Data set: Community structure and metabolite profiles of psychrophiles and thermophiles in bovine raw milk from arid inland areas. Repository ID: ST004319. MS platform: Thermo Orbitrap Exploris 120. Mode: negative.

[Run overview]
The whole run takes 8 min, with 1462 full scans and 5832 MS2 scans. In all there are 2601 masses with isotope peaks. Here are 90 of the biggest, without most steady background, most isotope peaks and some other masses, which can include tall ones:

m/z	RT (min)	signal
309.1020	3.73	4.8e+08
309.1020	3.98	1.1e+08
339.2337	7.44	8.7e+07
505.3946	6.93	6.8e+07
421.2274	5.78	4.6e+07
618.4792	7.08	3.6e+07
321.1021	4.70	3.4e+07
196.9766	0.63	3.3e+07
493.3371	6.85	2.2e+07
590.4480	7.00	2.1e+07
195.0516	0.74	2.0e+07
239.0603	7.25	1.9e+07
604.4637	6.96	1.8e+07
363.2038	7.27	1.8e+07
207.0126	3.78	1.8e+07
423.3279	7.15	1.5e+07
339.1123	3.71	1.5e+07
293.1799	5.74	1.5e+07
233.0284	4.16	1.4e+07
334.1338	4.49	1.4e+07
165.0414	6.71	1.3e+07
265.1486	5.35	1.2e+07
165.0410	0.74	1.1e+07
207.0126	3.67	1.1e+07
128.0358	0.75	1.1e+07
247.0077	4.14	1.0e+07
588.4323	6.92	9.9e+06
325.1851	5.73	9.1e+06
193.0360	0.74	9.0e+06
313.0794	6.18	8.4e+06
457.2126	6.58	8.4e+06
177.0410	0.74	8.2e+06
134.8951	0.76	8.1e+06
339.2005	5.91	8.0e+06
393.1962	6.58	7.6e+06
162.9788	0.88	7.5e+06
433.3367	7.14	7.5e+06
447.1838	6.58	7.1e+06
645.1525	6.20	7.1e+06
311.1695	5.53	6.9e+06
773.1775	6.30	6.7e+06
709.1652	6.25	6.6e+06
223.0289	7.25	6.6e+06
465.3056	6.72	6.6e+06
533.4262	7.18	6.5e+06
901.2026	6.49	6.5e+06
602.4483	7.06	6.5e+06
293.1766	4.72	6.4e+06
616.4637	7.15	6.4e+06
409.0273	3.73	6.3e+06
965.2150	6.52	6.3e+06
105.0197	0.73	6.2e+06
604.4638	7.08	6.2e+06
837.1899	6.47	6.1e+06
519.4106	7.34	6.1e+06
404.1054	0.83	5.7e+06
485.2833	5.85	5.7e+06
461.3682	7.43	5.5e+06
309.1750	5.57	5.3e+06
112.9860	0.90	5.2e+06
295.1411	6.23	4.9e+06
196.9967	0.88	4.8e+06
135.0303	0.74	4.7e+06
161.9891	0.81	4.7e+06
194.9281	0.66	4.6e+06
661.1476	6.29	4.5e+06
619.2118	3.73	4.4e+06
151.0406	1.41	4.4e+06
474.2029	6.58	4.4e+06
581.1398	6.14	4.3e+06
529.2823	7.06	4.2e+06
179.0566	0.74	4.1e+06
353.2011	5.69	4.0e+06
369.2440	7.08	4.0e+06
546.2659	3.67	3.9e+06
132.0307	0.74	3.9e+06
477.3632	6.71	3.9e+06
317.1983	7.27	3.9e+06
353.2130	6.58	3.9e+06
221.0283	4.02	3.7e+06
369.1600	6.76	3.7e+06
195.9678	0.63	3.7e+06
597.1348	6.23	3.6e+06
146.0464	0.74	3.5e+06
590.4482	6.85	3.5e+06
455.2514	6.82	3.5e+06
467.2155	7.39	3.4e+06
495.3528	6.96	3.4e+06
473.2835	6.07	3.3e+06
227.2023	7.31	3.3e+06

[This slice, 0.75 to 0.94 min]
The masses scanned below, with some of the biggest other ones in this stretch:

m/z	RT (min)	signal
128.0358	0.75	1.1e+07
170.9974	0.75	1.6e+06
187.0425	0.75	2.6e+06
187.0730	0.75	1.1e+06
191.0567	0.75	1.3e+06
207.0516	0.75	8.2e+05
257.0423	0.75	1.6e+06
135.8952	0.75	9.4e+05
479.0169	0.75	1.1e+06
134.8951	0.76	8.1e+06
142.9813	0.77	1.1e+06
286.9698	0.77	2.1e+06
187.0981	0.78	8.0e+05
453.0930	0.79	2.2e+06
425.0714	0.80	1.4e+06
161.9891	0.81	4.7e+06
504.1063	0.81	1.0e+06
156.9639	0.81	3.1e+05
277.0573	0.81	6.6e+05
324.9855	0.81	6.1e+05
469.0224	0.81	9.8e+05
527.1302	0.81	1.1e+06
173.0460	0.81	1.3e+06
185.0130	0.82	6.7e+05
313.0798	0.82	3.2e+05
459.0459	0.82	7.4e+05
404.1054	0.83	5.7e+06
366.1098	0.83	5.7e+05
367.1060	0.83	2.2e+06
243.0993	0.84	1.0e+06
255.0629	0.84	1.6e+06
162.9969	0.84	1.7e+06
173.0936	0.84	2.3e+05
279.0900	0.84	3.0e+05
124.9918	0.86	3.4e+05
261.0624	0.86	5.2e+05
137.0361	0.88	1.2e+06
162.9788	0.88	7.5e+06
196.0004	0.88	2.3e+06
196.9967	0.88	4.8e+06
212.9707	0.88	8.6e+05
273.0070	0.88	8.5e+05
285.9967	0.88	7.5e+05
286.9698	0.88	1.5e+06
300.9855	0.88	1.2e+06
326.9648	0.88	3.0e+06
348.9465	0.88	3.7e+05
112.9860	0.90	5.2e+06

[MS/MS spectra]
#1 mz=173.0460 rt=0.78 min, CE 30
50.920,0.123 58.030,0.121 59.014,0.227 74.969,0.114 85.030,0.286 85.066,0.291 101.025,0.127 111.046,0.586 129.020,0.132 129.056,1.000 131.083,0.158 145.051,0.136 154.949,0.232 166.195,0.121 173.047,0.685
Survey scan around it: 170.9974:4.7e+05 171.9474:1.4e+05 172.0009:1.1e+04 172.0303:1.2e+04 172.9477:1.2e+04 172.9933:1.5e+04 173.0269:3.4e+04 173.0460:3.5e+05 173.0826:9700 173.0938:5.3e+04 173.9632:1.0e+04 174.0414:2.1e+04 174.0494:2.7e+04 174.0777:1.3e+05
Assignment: The ion is C7H9O5-.
Peak formulas, by exact mass: 59.014 C2H3O2-; 85.030 C4H5O2- loss of C3H4O3; 85.066 C5H9O- loss of C2O4; 101.025 C4H5O3- loss of C3H4O2; 111.046 C6H7O2- loss of CH2O3; 129.020 C5H5O4- loss of C2H4O; 129.056 C6H9O3- loss of CO2; 145.051 C6H9O4- loss of CO; 173.047 C7H9O5- precursor

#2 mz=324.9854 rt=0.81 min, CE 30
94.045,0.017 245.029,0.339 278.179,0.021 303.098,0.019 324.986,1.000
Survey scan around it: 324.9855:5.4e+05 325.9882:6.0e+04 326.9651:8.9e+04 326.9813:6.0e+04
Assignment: C13H9O6S2-; most likely C13H10O6S2 as [M-H]-. No structure assigned.
Structure candidates for C13H10O6S2 [M-H]-, most likely first: 15% 9H-fluorene-2,7-disulfonic acid, O=S(=O)(O)c1ccc2c(c1)Cc1cc(S(=O)(=O)O)ccc1-2; 85% not listed
Peak formulas, by exact mass: 245.029 C13H9O3S- loss of SO3; 324.986 C13H9O6S2- precursor

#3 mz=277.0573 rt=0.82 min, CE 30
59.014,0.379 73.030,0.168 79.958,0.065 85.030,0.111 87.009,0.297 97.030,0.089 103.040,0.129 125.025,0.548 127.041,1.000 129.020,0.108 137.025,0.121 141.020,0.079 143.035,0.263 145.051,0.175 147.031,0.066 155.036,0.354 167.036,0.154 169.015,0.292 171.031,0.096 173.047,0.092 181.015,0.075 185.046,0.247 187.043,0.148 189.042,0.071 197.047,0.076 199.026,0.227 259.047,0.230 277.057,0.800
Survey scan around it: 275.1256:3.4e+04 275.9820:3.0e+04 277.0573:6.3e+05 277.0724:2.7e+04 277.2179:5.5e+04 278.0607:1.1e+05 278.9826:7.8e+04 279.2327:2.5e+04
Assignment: C10H13O9-; most likely C10H14O9 as [M-H]-. No structure assigned.
Peak formulas, by exact mass: 59.014 C2H3O2-; 73.030 C3H5O2-; 85.030 C4H5O2-; 87.009 C3H3O3-; 97.030 C5H5O2-; 103.040 C4H7O3-; 125.025 C6H5O3-; 127.041 C6H7O3-; 129.020 C5H5O4-; 137.025 C7H5O3-; 141.020 C6H5O4-; 143.035 C6H7O4-; 145.051 C6H9O4-; 147.031 C5H7O5-; 155.036 C7H7O4-; 167.036 C8H7O4-; 169.015 C7H5O5-; 171.031 C7H7O5-; 173.047 C7H9O5-; 181.015 C8H5O5-; 185.046 C8H9O5- loss of C2H4O4; 189.042 C7H9O6- loss of C3H4O3; 197.047 C9H9O5- loss of CH4O4; 199.026 C8H7O6- loss of C2H6O3; 259.047 C10H11O8- loss of H2O; 277.057 C10H13O9- precursor

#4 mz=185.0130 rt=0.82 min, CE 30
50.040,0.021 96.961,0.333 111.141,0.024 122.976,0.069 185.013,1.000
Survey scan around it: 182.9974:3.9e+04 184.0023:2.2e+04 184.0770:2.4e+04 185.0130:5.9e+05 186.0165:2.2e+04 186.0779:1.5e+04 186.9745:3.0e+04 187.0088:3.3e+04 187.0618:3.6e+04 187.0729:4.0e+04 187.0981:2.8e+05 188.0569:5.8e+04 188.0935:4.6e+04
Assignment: C4H9O6S-; most likely C4H10O6S as [M-H]-. No structure assigned. Class: Organic sulfuric acids and derivatives.
Peak formulas, by exact mass: 96.961 HO4S- loss of C4H8O2; 122.976 C2H3O4S- loss of C2H6O2; 185.013 C4H9O6S- precursor

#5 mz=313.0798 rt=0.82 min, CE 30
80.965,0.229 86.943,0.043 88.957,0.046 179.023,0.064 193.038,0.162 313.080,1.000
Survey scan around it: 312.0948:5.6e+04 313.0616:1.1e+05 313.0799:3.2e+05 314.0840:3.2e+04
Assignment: Best ion formula, uncertain: C10H17O11-. Another ion of the same compound would help confirm this.

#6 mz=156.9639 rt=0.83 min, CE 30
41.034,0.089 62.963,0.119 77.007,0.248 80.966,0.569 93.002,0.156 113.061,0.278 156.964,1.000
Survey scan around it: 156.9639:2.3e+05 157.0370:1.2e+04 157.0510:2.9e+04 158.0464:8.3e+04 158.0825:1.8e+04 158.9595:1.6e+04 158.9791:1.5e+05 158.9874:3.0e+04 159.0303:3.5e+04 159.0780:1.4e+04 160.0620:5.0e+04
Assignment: The ion is C2H5O4S2-. Class: Organic sulfuric acids and derivatives.
Peak formulas, by exact mass: 77.007 C2H5OS- loss of SO3; 80.966 HO3S- loss of C2H4OS; 93.002 C2H5O2S- loss of O2S; 156.964 C2H5O4S2- precursor

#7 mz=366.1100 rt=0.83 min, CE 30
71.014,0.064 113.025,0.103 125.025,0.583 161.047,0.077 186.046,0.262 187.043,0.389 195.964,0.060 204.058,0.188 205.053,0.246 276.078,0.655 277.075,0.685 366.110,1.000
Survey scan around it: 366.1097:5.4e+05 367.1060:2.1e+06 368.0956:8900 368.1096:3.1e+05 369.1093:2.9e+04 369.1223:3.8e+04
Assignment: Mass differences fit C6H10O5 to 204.058, C6H12O6 to 186.046. Formula: undetermined. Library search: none.

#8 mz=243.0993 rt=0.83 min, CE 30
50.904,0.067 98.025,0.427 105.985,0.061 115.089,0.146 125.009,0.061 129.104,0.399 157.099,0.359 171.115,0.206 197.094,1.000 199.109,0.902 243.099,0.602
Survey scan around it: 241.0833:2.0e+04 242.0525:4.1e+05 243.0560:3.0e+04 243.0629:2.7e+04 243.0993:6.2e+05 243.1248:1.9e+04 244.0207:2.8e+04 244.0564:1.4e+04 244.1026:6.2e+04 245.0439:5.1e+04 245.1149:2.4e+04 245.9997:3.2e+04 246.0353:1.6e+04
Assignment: Best ion formula, uncertain: C10H15N2O5-.
Peak formulas, by exact mass: 98.025 C4H4NO2-; 115.089 C5H11N2O-; 129.104 C6H13N2O-; 157.099 C7H13N2O2- loss of C3H2O3; 171.115 C8H15N2O2- loss of C2O3; 197.094 C9H13N2O3- loss of CH2O2; 199.109 C9H15N2O3- loss of CO2; 243.099 C10H15N2O5- precursor

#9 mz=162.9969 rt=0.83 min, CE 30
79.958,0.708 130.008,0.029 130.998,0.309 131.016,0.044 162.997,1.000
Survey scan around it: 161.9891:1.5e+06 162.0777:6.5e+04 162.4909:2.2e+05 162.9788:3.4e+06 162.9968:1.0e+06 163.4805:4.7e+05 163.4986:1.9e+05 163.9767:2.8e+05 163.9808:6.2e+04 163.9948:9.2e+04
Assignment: Reads as multiply charged ion. Another ion of the same compound would help confirm this. The spectrum may be mixed.

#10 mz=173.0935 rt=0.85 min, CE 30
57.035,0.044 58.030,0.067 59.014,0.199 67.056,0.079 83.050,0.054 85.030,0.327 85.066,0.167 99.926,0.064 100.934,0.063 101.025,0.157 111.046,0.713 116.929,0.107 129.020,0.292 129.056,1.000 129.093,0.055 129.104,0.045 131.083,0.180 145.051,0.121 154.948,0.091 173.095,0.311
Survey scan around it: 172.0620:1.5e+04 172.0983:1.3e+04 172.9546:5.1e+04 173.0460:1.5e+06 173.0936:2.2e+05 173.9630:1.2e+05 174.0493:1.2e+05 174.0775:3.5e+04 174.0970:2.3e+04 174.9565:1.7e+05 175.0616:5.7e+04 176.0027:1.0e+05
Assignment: C7H13N2O3-; most likely C7H14N2O3 as [M-H]-. No structure assigned. Class: Carboxylic acids and derivatives.
Peak formulas, by exact mass: 57.035 C3H5O-; 58.030 C2H4NO-; 59.014 C2H3O2-; 67.056 C5H7-; 83.050 C5H7O- loss of C2H6N2O2; 85.030 C4H5O2- loss of C3H8N2O; 85.066 C5H9O- loss of C2H4N2O2; 101.025 C4H5O3- loss of C3H8N2; 111.046 C6H7O2- loss of CH6N2O; 129.056 C6H9O3- loss of CH4N2; 129.104 C6H13N2O- loss of CO2; 131.083 C5H11N2O2- loss of C2H2O; 173.095 C7H13N2O3- precursor

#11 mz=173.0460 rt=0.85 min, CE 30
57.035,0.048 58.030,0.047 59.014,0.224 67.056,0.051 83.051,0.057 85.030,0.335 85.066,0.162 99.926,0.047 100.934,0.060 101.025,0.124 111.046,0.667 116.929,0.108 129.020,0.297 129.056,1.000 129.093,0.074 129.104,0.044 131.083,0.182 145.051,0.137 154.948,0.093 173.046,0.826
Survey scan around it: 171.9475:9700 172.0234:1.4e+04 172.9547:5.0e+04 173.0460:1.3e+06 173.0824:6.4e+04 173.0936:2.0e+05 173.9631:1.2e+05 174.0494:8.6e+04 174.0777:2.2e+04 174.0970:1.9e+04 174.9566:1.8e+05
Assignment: The ion is C7H9O5-.
Peak formulas, by exact mass: 57.035 C3H5O-; 59.014 C2H3O2-; 67.056 C5H7-; 83.051 C5H7O- loss of C2H2O4; 85.030 C4H5O2- loss of C3H4O3; 85.066 C5H9O- loss of C2O4; 101.025 C4H5O3- loss of C3H4O2; 111.046 C6H7O2- loss of CH2O3; 129.020 C5H5O4- loss of C2H4O; 129.056 C6H9O3- loss of CO2; 145.051 C6H9O4- loss of CO; 173.046 C7H9O5- precursor

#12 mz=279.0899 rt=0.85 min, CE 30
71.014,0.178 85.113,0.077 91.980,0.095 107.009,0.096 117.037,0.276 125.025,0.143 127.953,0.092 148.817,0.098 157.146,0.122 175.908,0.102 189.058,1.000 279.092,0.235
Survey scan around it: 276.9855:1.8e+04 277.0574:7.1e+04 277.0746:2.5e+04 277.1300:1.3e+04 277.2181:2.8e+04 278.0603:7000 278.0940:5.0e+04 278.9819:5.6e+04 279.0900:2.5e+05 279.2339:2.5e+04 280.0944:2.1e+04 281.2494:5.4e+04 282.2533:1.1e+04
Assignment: Mass differences fit C6H10O5 to 117.037. Formula: undetermined. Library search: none.

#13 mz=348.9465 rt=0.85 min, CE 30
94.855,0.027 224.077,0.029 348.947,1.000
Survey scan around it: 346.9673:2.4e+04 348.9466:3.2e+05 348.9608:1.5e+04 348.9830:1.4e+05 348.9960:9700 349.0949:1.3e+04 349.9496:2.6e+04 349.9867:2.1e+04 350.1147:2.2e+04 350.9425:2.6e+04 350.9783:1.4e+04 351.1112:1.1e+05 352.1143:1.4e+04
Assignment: Best ion formula, uncertain: C12H6NaO7S2-. Another ion of the same compound would help confirm this.

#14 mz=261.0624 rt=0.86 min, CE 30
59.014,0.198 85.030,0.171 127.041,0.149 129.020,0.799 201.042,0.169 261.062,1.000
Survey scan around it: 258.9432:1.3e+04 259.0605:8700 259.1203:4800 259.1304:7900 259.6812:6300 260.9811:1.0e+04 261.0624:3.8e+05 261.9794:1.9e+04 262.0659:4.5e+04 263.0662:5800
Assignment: The ion is C10H13O8-.
Peak formulas, by exact mass: 59.014 C2H3O2-; 85.030 C4H5O2-; 127.041 C6H7O3-; 129.020 C5H5O4-; 201.042 C8H9O6- loss of C2H4O2; 261.062 C10H13O8- precursor

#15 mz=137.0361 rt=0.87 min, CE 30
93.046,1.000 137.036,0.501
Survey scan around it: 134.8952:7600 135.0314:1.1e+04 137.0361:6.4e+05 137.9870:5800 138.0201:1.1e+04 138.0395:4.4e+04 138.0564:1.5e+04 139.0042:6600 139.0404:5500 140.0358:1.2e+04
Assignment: C6H5N2O2-; most likely C6H6N2O2 as [M-H]-. No structure assigned.
Structure candidates for C6H6N2O2 [M-H]-, most likely first: 32% 2-aminonicotinic acid, Nc1ncccc1C(=O)O; 4% 4-aminonicotinic acid, Nc1ccncc1C(=O)O; 4% Urocanic acid, O=C(O)C=Cc1cnc[nH]1; 60% not listed
Peak formulas, by exact mass: 93.046 C5H5N2- loss of CO2; 137.036 C6H5N2O2- precursor

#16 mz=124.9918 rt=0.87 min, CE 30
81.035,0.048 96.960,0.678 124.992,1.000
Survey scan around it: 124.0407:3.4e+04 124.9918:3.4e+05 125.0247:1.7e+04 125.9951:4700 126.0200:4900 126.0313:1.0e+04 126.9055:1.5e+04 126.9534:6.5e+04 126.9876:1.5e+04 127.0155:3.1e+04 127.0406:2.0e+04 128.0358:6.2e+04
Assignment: C2H5O4S-; most likely C2H6O4S as [M-H]-. No structure assigned.
Structure candidates for C2H6O4S [M-H]-, most likely first: 43% Isethionic acid, O=S(=O)(O)CCO; 14% Ethyl sulfate, CCOS(=O)(=O)O; 43% not listed
Peak formulas, by exact mass: 96.960 HO4S- loss of C2H4; 124.992 C2H5O4S- precursor

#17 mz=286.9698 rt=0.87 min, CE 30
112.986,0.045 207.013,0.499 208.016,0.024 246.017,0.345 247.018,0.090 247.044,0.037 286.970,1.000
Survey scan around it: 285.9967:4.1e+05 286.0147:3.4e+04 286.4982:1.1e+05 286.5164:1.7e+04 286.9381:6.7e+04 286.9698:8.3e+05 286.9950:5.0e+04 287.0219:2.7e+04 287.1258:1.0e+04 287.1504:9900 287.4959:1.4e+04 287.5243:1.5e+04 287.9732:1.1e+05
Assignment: C10H7O6S2-; most likely C10H8O6S2 as [M-H]-. No structure assigned.
Structure candidates for C10H8O6S2 [M-H]-, most likely first: 43% Naphthalene-2,6-disulfonic acid, O=S(=O)(O)c1ccc2cc(S(=O)(=O)O)ccc2c1; 16% 1,5-naphthalenedisulfonic acid, O=S(=O)(O)c1cccc2c(S(=O)(=O)O)cccc12; 13% naphthalene-1,6-disulfonic acid, O=S(=O)(O)c1ccc2c(S(=O)(=O)O)cccc2c1; 8% naphthalene-2,7-disulfonic acid, O=S(=O)(O)c1ccc2ccc(S(=O)(=O)O)cc2c1; 6% naphthalene-1,4-disulfonic acid, O=S(=O)(O)c1ccc(S(=O)(=O)O)c2ccccc12; 14% not listed
Peak formulas, by exact mass: 207.013 C10H7O3S- loss of SO3; 286.970 C10H7O6S2- precursor

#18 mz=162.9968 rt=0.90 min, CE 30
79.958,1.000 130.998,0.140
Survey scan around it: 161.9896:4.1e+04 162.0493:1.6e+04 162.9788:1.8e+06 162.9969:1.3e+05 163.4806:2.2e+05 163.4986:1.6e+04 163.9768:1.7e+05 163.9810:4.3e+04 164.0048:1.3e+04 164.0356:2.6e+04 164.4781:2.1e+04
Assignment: Reads as multiply charged ion. Another ion of the same compound would help confirm this. The spectrum may be mixed.

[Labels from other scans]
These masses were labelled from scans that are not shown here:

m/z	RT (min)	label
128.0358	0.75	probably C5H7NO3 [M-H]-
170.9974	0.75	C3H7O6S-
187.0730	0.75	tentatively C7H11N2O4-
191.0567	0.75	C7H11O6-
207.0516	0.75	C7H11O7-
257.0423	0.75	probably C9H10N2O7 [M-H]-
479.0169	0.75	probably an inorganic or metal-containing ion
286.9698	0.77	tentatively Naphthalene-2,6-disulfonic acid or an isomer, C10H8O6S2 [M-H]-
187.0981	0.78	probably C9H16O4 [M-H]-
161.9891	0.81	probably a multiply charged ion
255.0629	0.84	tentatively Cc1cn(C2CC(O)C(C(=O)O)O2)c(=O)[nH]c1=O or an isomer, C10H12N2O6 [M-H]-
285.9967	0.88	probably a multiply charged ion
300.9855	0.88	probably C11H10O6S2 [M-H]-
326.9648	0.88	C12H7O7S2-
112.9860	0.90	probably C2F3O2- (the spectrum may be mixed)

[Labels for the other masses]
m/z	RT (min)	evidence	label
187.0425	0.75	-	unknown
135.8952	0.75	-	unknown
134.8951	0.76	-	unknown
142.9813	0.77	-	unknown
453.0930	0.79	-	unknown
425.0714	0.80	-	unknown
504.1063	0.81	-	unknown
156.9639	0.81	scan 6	C2H5O4S2-
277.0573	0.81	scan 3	probably C10H14O9 [M-H]-
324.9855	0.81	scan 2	probably C13H10O6S2 [M-H]-
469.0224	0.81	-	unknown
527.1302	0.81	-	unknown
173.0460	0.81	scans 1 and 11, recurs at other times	C7H9O5- (perhaps background, or a peak's tail)
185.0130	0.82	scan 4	probably C4H10O6S [M-H]-
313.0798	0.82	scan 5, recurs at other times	tentatively C10H17O11- (perhaps background, or a peak's tail)
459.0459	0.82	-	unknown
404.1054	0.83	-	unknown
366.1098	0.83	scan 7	unknown
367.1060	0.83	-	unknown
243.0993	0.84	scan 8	tentatively C10H15N2O5-
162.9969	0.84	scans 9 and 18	probably a multiply charged ion
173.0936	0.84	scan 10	probably C7H14N2O3 [M-H]-
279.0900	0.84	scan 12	unknown
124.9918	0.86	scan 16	probably C2H6O4S [M-H]-
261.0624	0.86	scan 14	C10H13O8-
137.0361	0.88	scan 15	probably C6H6N2O2 [M-H]-
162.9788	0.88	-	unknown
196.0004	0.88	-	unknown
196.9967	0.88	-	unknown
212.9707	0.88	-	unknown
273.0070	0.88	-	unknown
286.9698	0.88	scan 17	probably C10H8O6S2 [M-H]-
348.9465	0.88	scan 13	tentatively C12H6NaO7S2-